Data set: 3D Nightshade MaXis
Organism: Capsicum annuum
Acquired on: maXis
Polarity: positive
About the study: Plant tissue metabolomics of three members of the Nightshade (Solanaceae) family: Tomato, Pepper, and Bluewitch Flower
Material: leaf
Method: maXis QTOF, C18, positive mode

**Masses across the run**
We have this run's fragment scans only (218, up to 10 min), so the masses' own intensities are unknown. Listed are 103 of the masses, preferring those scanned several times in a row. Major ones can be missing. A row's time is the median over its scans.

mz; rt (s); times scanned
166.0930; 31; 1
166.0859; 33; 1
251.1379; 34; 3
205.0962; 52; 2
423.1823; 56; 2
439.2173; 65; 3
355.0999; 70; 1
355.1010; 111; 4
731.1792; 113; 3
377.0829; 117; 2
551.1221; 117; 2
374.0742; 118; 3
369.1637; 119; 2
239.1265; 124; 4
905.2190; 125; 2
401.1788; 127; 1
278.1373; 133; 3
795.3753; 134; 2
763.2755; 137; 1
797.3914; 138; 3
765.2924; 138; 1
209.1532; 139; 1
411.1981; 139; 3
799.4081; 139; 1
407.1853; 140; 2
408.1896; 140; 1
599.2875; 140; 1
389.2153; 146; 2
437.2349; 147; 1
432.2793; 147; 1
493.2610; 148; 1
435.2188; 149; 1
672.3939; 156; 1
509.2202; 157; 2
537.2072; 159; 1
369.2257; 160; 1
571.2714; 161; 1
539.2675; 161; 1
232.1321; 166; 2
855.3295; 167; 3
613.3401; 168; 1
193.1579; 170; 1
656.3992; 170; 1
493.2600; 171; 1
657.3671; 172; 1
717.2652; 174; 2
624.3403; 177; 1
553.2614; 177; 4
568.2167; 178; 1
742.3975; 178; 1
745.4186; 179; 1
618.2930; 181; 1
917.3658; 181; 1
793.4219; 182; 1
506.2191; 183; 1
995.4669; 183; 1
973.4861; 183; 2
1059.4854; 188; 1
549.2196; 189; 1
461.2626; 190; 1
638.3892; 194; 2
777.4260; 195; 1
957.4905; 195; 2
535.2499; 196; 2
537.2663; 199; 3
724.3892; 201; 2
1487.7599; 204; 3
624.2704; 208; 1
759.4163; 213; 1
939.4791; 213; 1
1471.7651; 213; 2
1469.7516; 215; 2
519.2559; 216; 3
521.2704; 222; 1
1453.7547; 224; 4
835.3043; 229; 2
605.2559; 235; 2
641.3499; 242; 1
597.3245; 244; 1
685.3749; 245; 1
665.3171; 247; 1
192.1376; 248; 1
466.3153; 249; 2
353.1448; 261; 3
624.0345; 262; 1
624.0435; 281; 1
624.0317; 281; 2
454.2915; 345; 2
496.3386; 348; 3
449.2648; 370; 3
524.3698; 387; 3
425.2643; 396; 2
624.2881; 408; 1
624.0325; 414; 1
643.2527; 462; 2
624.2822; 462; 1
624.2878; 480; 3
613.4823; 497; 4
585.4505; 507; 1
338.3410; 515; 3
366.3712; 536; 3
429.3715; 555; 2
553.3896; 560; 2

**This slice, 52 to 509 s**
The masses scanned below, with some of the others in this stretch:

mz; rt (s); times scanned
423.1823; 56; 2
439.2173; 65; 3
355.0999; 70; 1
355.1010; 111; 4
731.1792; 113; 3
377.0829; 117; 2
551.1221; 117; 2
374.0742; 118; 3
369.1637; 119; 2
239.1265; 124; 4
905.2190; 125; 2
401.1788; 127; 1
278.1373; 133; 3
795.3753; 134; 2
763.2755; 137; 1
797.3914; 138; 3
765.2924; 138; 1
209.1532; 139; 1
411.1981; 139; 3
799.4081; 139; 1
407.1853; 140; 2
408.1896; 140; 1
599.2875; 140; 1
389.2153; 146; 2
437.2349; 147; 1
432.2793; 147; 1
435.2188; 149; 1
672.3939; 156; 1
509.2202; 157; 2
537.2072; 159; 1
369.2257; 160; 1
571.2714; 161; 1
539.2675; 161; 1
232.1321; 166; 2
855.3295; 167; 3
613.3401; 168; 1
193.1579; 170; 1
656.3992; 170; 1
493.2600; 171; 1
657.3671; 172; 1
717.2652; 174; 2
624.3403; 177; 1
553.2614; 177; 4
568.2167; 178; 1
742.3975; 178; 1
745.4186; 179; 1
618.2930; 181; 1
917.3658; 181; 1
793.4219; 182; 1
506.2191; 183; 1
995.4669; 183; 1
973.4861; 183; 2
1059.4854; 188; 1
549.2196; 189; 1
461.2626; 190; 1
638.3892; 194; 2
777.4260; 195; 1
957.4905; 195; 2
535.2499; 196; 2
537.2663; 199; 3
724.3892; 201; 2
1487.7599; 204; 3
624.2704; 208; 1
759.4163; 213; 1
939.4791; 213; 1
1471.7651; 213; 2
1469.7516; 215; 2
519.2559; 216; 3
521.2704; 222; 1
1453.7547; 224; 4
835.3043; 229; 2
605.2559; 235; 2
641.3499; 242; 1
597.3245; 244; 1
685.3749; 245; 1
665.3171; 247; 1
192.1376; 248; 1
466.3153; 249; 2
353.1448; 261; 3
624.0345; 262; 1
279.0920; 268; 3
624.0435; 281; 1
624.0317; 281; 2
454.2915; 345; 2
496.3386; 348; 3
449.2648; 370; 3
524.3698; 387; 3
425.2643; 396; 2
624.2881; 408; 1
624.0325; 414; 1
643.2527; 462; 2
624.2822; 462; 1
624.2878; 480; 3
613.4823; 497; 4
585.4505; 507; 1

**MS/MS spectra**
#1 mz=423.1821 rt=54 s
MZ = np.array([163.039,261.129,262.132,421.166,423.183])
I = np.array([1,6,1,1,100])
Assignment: Ion C16H32NaO11+, likely [M+Na]+ of C16H32O11; structure open. (p = 0.96).
Annotated peaks: 163.039 = C9H7O3+; 261.129 = C10H22NaO6+; 423.183 = precursor
Structure candidates for C16H32O11 [M+Na]+, most likely first: OCCOCCOCCOCCOCCOC1OC(CO)C(O)C(O)C1O (in silico) (14%); not listed (86%)

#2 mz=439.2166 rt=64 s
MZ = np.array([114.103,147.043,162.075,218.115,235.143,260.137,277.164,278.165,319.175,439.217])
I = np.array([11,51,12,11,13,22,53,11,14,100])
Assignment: Ion C20H31N4O7+, likely [M+H]+ of C20H30N4O7; structure open. (p = 0.97). Class: Cinnamic acids and derivatives.
Annotated peaks: 114.103 = C5H12N3+; 147.043 = C9H7O2+; 162.075 = C6H12NO4+; 235.143 = C13H19N2O2+; 260.137 = C14H18N3O2+; 439.217 = precursor
Structure candidates for C20H30N4O7 [M+H]+, most likely first: N=C(NCCCCNC(=O)C=Cc1ccc(O)cc1)NC1OC(CO)C(O)C(O)C1O (in silico) (15%); not listed (85%)

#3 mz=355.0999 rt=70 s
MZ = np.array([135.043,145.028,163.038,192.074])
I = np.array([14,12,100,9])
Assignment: Likely Chlorogenic Acid, O=C(C=Cc1ccc(O)c(O)c1)OC1CC(O)(C(=O)O)CC(O)C1O (C16H18O9, [M+H]+). (p = 0.86).
Annotated peaks: 135.043 = C8H7O2+ from *C=Cc1ccc(O)c(O)c1; 145.028 = C9H5O2+; 163.038 = C9H7O3+ caffeoyl acylium
Structure candidates for C16H18O9 [M+H]+, most likely first: Chlorogenic Acid, O=C(C=Cc1ccc(O)c(O)c1)OC1CC(O)(C(=O)O)CC(O)C1O (86%); Cryptochlorogenic acid, O=C(C=Cc1ccc(O)c(O)c1)OC1C(O)CC(O)(C(=O)O)CC1O (4%); not listed (10%)

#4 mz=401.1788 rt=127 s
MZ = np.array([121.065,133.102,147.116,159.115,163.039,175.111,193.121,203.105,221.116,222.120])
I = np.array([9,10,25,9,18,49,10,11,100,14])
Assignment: Ion C19H29O9+, likely [M+H]+ of C19H28O9; structure open. (p = 0.78).
Annotated peaks: 121.065 = C8H9O+; 133.102 = C10H13+; 147.116 = C11H15+; 159.115 = C12H15+; 163.039 = C9H7O3+; 175.111 = C12H15O+; 193.121 = C12H17O2+; 221.116 = C13H17O3+

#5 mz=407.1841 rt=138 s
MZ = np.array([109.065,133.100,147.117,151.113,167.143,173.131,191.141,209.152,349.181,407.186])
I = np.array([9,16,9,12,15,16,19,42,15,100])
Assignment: By mass alone: 147.117 C11H15+.

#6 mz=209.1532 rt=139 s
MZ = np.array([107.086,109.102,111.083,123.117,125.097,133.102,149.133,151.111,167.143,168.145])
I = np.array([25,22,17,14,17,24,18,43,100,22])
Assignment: The ion is C13H21O2+. (p = 1.00).
Annotated peaks: 107.086 = C8H11+; 109.102 = C8H13+; 123.117 = C9H15+ (C4H6O2 lost); 125.097 = C8H13O+ (C5H8O lost); 133.102 = C10H13+ (C3H8O2 lost); 149.133 = C11H17+ (C2H4O2 lost); 151.111 = C10H15O+ (C3H6O lost); 167.143 = C11H19O+ (C2H2O lost)

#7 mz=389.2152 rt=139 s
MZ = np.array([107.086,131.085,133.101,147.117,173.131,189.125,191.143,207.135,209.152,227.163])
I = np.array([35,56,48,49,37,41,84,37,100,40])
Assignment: Ion C19H33O8+, likely [M+H]+ of C19H32O8; structure open. (p = 0.92). Class: Fatty Acyls.
Annotated peaks: 107.086 = C8H11+; 131.085 = C10H11+; 133.101 = C10H13+; 147.117 = C11H15+; 173.131 = C13H17+; 191.143 = C13H19O+; 209.152 = C13H21O2+; 227.163 = C13H23O3+

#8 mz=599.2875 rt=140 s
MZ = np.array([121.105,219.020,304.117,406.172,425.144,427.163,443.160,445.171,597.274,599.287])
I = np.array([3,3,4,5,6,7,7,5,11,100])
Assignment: Unknown.

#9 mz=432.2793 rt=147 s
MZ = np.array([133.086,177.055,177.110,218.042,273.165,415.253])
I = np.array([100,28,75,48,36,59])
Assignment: Likely Nonaethylene glycol, OCCOCCOCCOCCOCCOCCOCCOCCOCCO (C18H38O10, [M+NH4]+). (p = 0.86). Class: Organooxygen compounds.
Annotated peaks: 133.086 = C6H13O3+ from *CCOCCOCCO; 177.055 = C10H9O3+; 415.253 = C18H39O10+ (NH3 lost)
Structure candidates for C18H38O10 [M+NH4]+, most likely first: Nonaethylene glycol, OCCOCCOCCOCCOCCOCCOCCOCCOCCO (86%); not listed (14%)

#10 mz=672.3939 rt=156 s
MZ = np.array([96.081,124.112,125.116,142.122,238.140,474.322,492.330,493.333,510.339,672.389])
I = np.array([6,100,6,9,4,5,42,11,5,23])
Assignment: Precursor loses C6H12O6 to 492.330. By mass alone: 124.112 C8H14N+, 96.081 C6H10N+. Tentative formulas, best first: C34H58NO12+, score 0.20.

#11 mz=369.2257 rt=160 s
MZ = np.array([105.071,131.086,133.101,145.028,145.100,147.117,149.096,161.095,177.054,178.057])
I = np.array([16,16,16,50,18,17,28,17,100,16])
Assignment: By mass alone: 147.117 C11H15+, 133.101 C10H13+, 131.086 C10H11+, 105.071 C8H9+.

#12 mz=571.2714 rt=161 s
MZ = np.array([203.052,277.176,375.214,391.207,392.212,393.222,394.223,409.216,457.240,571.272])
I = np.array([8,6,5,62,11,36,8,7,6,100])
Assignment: Precursor loses C6H10O5 to 409.216, C6H12O6 to 391.207.

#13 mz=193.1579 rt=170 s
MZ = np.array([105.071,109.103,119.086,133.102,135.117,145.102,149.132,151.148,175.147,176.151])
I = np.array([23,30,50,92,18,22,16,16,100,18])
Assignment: The ion is C13H21O+. (p = 1.00).
Annotated peaks: 105.071 = C8H9+ (C5H12O lost); 119.086 = C9H11+ (C4H10O lost); 133.102 = C10H13+ (C3H8O lost); 135.117 = C10H15+ (C3H6O lost); 145.102 = C11H13+; 149.132 = C11H17+ (C2H4O lost); 151.148 = C11H19+ (C2H2O lost); 175.147 = C13H19+ (H2O lost)

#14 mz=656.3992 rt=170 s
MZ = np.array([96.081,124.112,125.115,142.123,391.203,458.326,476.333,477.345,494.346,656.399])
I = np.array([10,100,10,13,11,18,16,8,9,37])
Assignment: Precursor loses C6H12O6 to 476.333. By mass alone: 124.112 C8H14N+, 96.081 C6H10N+.

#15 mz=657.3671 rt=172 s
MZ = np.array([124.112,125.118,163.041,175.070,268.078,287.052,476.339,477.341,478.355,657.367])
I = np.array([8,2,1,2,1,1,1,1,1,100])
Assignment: By mass alone: 124.112 C8H14N+.

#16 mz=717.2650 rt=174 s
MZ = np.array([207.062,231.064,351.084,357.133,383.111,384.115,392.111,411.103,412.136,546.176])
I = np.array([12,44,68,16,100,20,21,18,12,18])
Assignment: Ion C38H41N2O12+, likely [M+H]+ of C38H40N2O12; structure open. (p = 0.97).
Annotated peaks: 207.062 = C6H11N2O6+; 231.064 = C13H11O4+; 357.133 = C20H21O6+; 392.111 = C22H18NO6+; 411.103 = C17H19N2O10+; 546.176 = C30H28NO9+
Structure candidates for C38H40N2O12 [M+H]+, most likely first: COc1cc(C2c3c(cc(OC)c(O)c3OC)C=C(C(=O)NCC(O)c3ccc(O)cc3)C2C(=O)NCC(O)c2ccc(O)cc2)cc(OC)c1O (in silico) (17%); COc1cc(C=C(C(=O)NCC(O)c2ccc(O)cc2)C(=Cc2cc(OC)c(O)c(OC)c2)C(=O)NCC(O)c2ccc(O)cc2)cc(OC)c1O (in silico) (3%); not listed (80%)

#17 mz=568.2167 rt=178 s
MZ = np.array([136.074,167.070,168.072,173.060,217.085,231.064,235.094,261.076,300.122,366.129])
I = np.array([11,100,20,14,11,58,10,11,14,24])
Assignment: Unknown.

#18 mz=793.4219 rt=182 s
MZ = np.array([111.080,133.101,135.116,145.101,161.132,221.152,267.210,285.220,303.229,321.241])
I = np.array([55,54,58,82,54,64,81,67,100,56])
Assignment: Tentative composition C38H65O17+. (p = 0.81).
Annotated peaks: 111.080 = C7H11O+; 133.101 = C10H13+; 135.116 = C10H15+; 145.101 = C11H13+; 161.132 = C12H17+; 221.152 = C14H21O2+; 267.210 = C20H27+; 285.220 = C20H29O+; 303.229 = C20H31O2+; 321.241 = C20H33O3+

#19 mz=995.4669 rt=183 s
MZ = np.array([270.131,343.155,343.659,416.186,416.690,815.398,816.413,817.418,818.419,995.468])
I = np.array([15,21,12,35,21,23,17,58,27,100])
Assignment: Precursor loses C6H12O6 to 815.398.

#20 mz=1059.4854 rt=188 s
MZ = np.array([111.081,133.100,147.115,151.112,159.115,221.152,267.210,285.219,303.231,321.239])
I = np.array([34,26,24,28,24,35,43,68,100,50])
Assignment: By mass alone: 111.081 C7H11O+.

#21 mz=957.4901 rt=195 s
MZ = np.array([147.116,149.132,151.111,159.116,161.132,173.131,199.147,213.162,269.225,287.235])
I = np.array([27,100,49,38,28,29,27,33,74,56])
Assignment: By mass alone: 149.132 C11H17+, 147.116 C11H15+.

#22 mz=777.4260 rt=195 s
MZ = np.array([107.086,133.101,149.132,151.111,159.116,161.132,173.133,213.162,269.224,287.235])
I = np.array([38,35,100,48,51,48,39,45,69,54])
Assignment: The ion is C38H65O16+. (p = 0.98).
Annotated peaks: 107.086 = C8H11+; 133.101 = C10H13+; 149.132 = C11H17+; 151.111 = C10H15O+; 159.116 = C12H15+; 161.132 = C12H17+; 173.133 = C13H17+; 213.162 = C16H21+; 269.224 = C20H29+; 287.235 = C20H31O+

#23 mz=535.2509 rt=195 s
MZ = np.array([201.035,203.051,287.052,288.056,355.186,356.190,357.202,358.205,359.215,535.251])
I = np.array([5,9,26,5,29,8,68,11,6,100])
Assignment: Ion C26H40NaO10+, likely [M+Na]+ of C26H40O10; structure open. (p = 0.81).
Annotated peaks: 201.035 = C6H10NaO6+; 203.051 = C6H12NaO6+; 287.052 = C13H12NaO6+; 355.186 = C20H28NaO4+; 357.202 = C20H30NaO4+; 535.251 = precursor

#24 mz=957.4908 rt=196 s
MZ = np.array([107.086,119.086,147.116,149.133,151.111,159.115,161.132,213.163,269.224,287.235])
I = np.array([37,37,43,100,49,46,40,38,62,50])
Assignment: By mass alone: 149.133 C11H17+, 147.116 C11H15+, 119.086 C9H11+, 107.086 C8H11+.

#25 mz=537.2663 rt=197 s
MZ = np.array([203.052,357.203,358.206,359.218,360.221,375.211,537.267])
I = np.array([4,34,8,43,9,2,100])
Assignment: Ion C26H42NaO10+, likely [M+Na]+ of C26H42O10; structure open. (p = 0.86).
Annotated peaks: 203.052 = C6H12NaO6+; 357.203 = C20H30NaO4+; 359.218 = C20H32NaO4+; 375.211 = C20H32NaO5+; 537.267 = precursor

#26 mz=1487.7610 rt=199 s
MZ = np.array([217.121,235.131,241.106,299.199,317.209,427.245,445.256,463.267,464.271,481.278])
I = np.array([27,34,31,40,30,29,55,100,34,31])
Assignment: No annotation.

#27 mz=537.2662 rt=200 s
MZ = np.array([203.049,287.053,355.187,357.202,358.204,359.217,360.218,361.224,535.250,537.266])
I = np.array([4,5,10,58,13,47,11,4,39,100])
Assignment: Ion C26H42NaO10+, likely [M+Na]+ of C26H42O10; structure open. (p = 0.85).
Annotated peaks: 355.187 = C20H28NaO4+; 357.202 = C20H30NaO4+; 359.217 = C20H32NaO4+; 537.266 = precursor

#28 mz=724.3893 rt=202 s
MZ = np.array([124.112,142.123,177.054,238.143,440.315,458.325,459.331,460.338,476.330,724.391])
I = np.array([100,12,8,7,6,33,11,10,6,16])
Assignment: Tentative composition C37H58NO13+. (p = 0.58).
Annotated peaks: 124.112 = C8H14N+; 142.123 = C8H16NO+; 177.054 = C10H9O3+; 238.143 = C13H20NO3+; 440.315 = C28H42NO3+; 458.325 = C28H44NO4+; 459.331 = C25H47O7+; 724.391 = precursor

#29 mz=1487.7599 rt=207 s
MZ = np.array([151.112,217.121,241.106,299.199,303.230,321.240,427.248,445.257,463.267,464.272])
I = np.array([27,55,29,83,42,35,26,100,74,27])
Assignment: Unassigned.

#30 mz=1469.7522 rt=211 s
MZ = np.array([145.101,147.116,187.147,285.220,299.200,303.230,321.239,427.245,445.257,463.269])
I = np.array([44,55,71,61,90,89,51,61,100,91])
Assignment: By mass alone: 147.116 C11H15+, 145.101 C11H13+.

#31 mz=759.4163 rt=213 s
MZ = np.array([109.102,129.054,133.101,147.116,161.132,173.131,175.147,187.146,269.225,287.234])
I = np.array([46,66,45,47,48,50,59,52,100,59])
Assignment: Ion C38H63O15+, likely [M+H]+ of C38H62O15; structure open. (p = 0.81). Class: Prenol lipids.
Annotated peaks: 109.102 = C8H13+; 129.054 = C6H9O3+; 133.101 = C10H13+; 147.116 = C11H15+; 161.132 = C12H17+; 173.131 = C13H17+; 175.147 = C13H19+; 269.225 = C20H29+; 287.234 = C20H31O+

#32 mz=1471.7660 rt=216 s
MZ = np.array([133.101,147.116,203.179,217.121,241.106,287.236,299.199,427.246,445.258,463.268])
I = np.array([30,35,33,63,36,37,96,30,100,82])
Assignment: Unassigned.

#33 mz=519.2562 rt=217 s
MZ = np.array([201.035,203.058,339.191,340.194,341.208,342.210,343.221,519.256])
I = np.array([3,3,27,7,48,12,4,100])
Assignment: Ion C26H40NaO9+, likely [M+Na]+ of C26H40O9; structure open. (p = 0.94).
Annotated peaks: 339.191 = C20H28NaO3+; 519.256 = precursor

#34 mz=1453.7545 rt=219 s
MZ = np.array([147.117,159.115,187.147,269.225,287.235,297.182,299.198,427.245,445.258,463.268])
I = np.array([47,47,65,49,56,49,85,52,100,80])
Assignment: By mass alone: 147.117 C11H15+.

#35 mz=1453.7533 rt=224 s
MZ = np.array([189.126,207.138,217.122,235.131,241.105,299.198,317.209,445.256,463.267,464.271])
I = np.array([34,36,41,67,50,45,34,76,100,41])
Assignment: No annotation.

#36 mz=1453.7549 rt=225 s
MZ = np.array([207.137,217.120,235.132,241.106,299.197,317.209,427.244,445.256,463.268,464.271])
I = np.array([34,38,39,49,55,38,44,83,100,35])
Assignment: Unassigned.

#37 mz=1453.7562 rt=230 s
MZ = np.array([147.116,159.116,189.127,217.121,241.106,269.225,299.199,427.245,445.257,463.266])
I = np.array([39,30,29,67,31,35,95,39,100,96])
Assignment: By mass alone: 159.116 C12H15+, 147.116 C11H15+.

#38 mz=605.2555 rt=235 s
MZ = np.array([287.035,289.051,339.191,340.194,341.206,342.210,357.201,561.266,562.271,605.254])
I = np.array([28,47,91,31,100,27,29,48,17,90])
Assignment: Ion C29H42NaO12+, likely [M+Na]+ of C29H42O12; structure open. (p = 0.98).
Annotated peaks: 339.191 = C20H28NaO3+; 341.206 = C20H30NaO3+; 357.201 = C20H30NaO4+; 561.266 = C28H42NaO10+ (CO2 lost); 605.254 = precursor

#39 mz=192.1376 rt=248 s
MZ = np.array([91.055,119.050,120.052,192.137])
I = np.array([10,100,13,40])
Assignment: The ion is C12H18NO+. (p = 1.00). Class: Benzene and substituted derivatives.
Annotated peaks: 91.055 = C7H7+; 119.050 = C8H7O+ (C4H11N lost); 192.137 = precursor

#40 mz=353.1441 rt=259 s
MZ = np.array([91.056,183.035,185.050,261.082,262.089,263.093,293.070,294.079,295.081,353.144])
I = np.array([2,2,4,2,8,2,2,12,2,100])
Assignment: The ion is C25H22P+.

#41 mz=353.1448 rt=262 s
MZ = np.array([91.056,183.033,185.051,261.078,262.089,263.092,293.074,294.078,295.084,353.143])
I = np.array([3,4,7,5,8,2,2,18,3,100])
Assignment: The ion is C25H22P+.

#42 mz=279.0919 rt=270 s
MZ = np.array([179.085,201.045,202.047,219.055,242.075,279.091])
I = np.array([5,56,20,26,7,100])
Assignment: Likely Triphenylphosphine oxide, O=P(c1ccccc1)(c1ccccc1)c1ccccc1 (C18H15OP, [M+H]+). (p = 0.88).
Annotated peaks: 201.045 = C12H10OP+ from *P(=O)(c1ccccc1)c1ccccc1; 279.091 = precursor
Structure candidates for C18H15OP [M+H]+, most likely first: Triphenylphosphine oxide, O=P(c1ccccc1)(c1ccccc1)c1ccccc1 (88%); not listed (12%)

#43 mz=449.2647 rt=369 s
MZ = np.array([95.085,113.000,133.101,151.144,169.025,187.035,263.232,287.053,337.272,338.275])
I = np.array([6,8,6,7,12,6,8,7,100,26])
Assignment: Tentatively CCCCCC=CCC=CCCCCCCCC(=O)OCC(O)COP(=O)(O)OC or a related isomer (C22H41O7P, [M+H]+). (p = 0.59). Class: Glycerophospholipids.
Annotated peaks: 95.085 = C7H11+; 113.000 = CH6O4P+; 133.101 = C10H13+; 169.025 = C4H10O5P+; 187.035 = C4H12O6P+; 337.272 = C21H37O3+

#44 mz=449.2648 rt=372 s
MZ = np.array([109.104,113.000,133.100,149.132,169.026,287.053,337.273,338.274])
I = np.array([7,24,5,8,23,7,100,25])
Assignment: Tentatively CCCCCC=CCC=CCCCCCCCC(=O)OCC(O)COP(=O)(O)OC or a related isomer (C22H41O7P, [M+H]+). (p = 0.58). Class: Glycerophospholipids.
Annotated peaks: 113.000 = CH6O4P+; 133.100 = C10H13+; 149.132 = C11H17+; 169.026 = C4H10O5P+; 337.273 = C21H37O3+

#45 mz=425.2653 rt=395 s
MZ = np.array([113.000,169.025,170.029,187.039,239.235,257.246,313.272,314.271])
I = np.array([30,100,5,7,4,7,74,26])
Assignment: Tentatively CCCCCCCCCCCCCCCC(=O)OCC(O)COP(=O)(O)OC or a related isomer (C20H41O7P, [M+H]+). (p = 0.62).
Annotated peaks: 113.000 = CH6O4P+; 169.025 = C4H10O5P+; 239.235 = C16H31O+; 257.246 = C16H33O2+; 313.272 = C19H37O3+

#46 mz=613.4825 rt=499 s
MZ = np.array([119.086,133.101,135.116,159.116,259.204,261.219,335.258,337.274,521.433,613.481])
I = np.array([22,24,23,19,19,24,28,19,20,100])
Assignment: Ion C39H65O5+, likely [M+H]+ of C39H64O5; structure open. (p = 0.92). Class: Glycerolipids.
Annotated peaks: 119.086 = C9H11+; 133.101 = C10H13+; 135.116 = C10H15+; 159.116 = C12H15+; 259.204 = C18H27O+; 261.219 = C18H29O+; 335.258 = C21H35O3+; 337.274 = C21H37O3+; 521.433 = C36H57O2+ (C3H8O3 lost); 613.481 = precursor

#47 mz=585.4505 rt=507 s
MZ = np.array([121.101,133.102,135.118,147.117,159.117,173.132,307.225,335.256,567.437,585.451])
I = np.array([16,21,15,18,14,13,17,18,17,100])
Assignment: The ion is C37H61O5+. (p = 1.00). Class: Glycerolipids.
Annotated peaks: 121.101 = C9H13+; 133.102 = C10H13+; 135.118 = C10H15+; 147.117 = C11H15+; 159.117 = C12H15+; 173.132 = C13H17+; 307.225 = C19H31O3+; 335.256 = C21H35O3+; 567.437 = C37H59O4+ (H2O lost); 585.451 = precursor

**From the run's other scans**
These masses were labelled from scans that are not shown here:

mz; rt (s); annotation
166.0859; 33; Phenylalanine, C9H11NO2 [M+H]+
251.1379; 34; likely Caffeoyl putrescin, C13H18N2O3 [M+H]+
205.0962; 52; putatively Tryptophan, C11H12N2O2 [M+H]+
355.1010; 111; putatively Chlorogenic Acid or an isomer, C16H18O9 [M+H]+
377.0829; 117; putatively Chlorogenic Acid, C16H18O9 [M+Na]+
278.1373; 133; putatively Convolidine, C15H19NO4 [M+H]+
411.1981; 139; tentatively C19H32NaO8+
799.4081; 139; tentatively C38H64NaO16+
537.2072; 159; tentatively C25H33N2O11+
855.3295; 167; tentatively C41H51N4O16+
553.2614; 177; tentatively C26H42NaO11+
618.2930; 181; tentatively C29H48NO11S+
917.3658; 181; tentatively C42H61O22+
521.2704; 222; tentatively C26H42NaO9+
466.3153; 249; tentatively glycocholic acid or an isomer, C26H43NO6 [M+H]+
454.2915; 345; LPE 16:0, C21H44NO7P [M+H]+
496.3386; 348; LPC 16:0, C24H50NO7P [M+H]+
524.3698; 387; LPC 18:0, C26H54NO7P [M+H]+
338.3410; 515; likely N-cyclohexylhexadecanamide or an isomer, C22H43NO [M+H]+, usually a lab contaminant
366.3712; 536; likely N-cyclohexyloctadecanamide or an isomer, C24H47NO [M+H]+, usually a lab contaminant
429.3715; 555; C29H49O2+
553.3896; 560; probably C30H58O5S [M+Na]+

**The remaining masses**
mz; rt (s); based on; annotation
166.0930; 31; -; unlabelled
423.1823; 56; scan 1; probably C16H32O11 [M+Na]+
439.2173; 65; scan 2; probably C20H30N4O7 [M+H]+
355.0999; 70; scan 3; likely Chlorogenic Acid, C16H18O9 [M+H]+
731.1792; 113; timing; probably [2M+Na]+ of the molecule that gives 355.1010 (putatively Chlorogenic Acid or an isomer)
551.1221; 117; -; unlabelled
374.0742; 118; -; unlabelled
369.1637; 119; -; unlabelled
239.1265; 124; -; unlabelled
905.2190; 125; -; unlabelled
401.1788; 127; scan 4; probably C19H28O9 [M+H]+
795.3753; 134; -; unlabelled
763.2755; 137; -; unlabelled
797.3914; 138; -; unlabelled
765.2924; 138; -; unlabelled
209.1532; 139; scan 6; C13H21O2+
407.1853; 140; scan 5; unlabelled
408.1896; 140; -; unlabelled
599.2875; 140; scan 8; unlabelled
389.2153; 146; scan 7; probably C19H32O8 [M+H]+
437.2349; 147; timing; probably [M+Na]+ of the molecule that gives 432.2793 (likely Nonaethylene glycol), usually a lab contaminant
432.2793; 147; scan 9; likely Nonaethylene glycol, C18H38O10 [M+NH4]+, usually a lab contaminant
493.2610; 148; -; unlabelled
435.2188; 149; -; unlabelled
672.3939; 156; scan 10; unlabelled
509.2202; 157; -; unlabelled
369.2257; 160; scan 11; unlabelled
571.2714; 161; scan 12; unlabelled
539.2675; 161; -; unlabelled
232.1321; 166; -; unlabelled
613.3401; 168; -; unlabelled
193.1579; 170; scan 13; C13H21O+
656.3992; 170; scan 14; unlabelled
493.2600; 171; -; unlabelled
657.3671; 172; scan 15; unlabelled
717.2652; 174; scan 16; probably C38H40N2O12 [M+H]+
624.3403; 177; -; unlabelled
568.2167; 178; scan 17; unlabelled
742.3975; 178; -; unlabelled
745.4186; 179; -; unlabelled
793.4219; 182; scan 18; tentatively C38H65O17+
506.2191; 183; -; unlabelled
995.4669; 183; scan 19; unlabelled
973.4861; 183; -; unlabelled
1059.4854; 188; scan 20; unlabelled
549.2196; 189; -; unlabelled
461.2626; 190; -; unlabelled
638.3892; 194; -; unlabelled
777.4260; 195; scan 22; C38H65O16+
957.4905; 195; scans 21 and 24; unlabelled
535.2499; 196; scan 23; probably C26H40O10 [M+Na]+
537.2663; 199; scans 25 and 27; probably C26H42O10 [M+Na]+
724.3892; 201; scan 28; tentatively C37H58NO13+
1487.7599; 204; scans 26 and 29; unlabelled
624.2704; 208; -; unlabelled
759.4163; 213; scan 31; probably C38H62O15 [M+H]+
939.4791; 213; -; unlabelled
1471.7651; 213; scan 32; unlabelled
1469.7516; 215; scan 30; unlabelled
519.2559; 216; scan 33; probably C26H40O9 [M+Na]+
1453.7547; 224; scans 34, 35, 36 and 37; unlabelled
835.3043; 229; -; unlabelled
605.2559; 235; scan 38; probably C29H42O12 [M+Na]+
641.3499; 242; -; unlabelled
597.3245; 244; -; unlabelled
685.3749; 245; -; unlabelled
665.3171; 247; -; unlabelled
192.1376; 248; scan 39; C12H18NO+
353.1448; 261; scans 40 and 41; probably C25H22P+
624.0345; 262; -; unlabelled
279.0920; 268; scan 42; likely Triphenylphosphine oxide, C18H15OP [M+H]+, usually a lab contaminant
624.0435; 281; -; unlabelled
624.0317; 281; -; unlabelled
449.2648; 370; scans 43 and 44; tentatively CCCCCC=CCC=CCCCCCCCC(=O)OCC(O)COP(=O)(O)OC or an isomer, C22H41O7P [M+H]+
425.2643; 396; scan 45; tentatively CCCCCCCCCCCCCCCC(=O)OCC(O)COP(=O)(O)OC or an isomer, C20H41O7P [M+H]+
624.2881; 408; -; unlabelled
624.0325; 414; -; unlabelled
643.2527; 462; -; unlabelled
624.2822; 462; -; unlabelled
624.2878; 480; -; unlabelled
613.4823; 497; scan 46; probably C39H64O5 [M+H]+
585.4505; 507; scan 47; C37H61O5+

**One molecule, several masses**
- At 111 s, 2 masses probably come from one molecule, putatively Chlorogenic Acid or an isomer (C16H18O9): 355.1010 [M+H]+ and 731.1792 [2M+Na]+.
- At 147 s, 2 masses probably come from one molecule, likely Nonaethylene glycol (C18H38O10), usually a lab contaminant: 432.2793 [M+NH4]+ and 437.2349 [M+Na]+.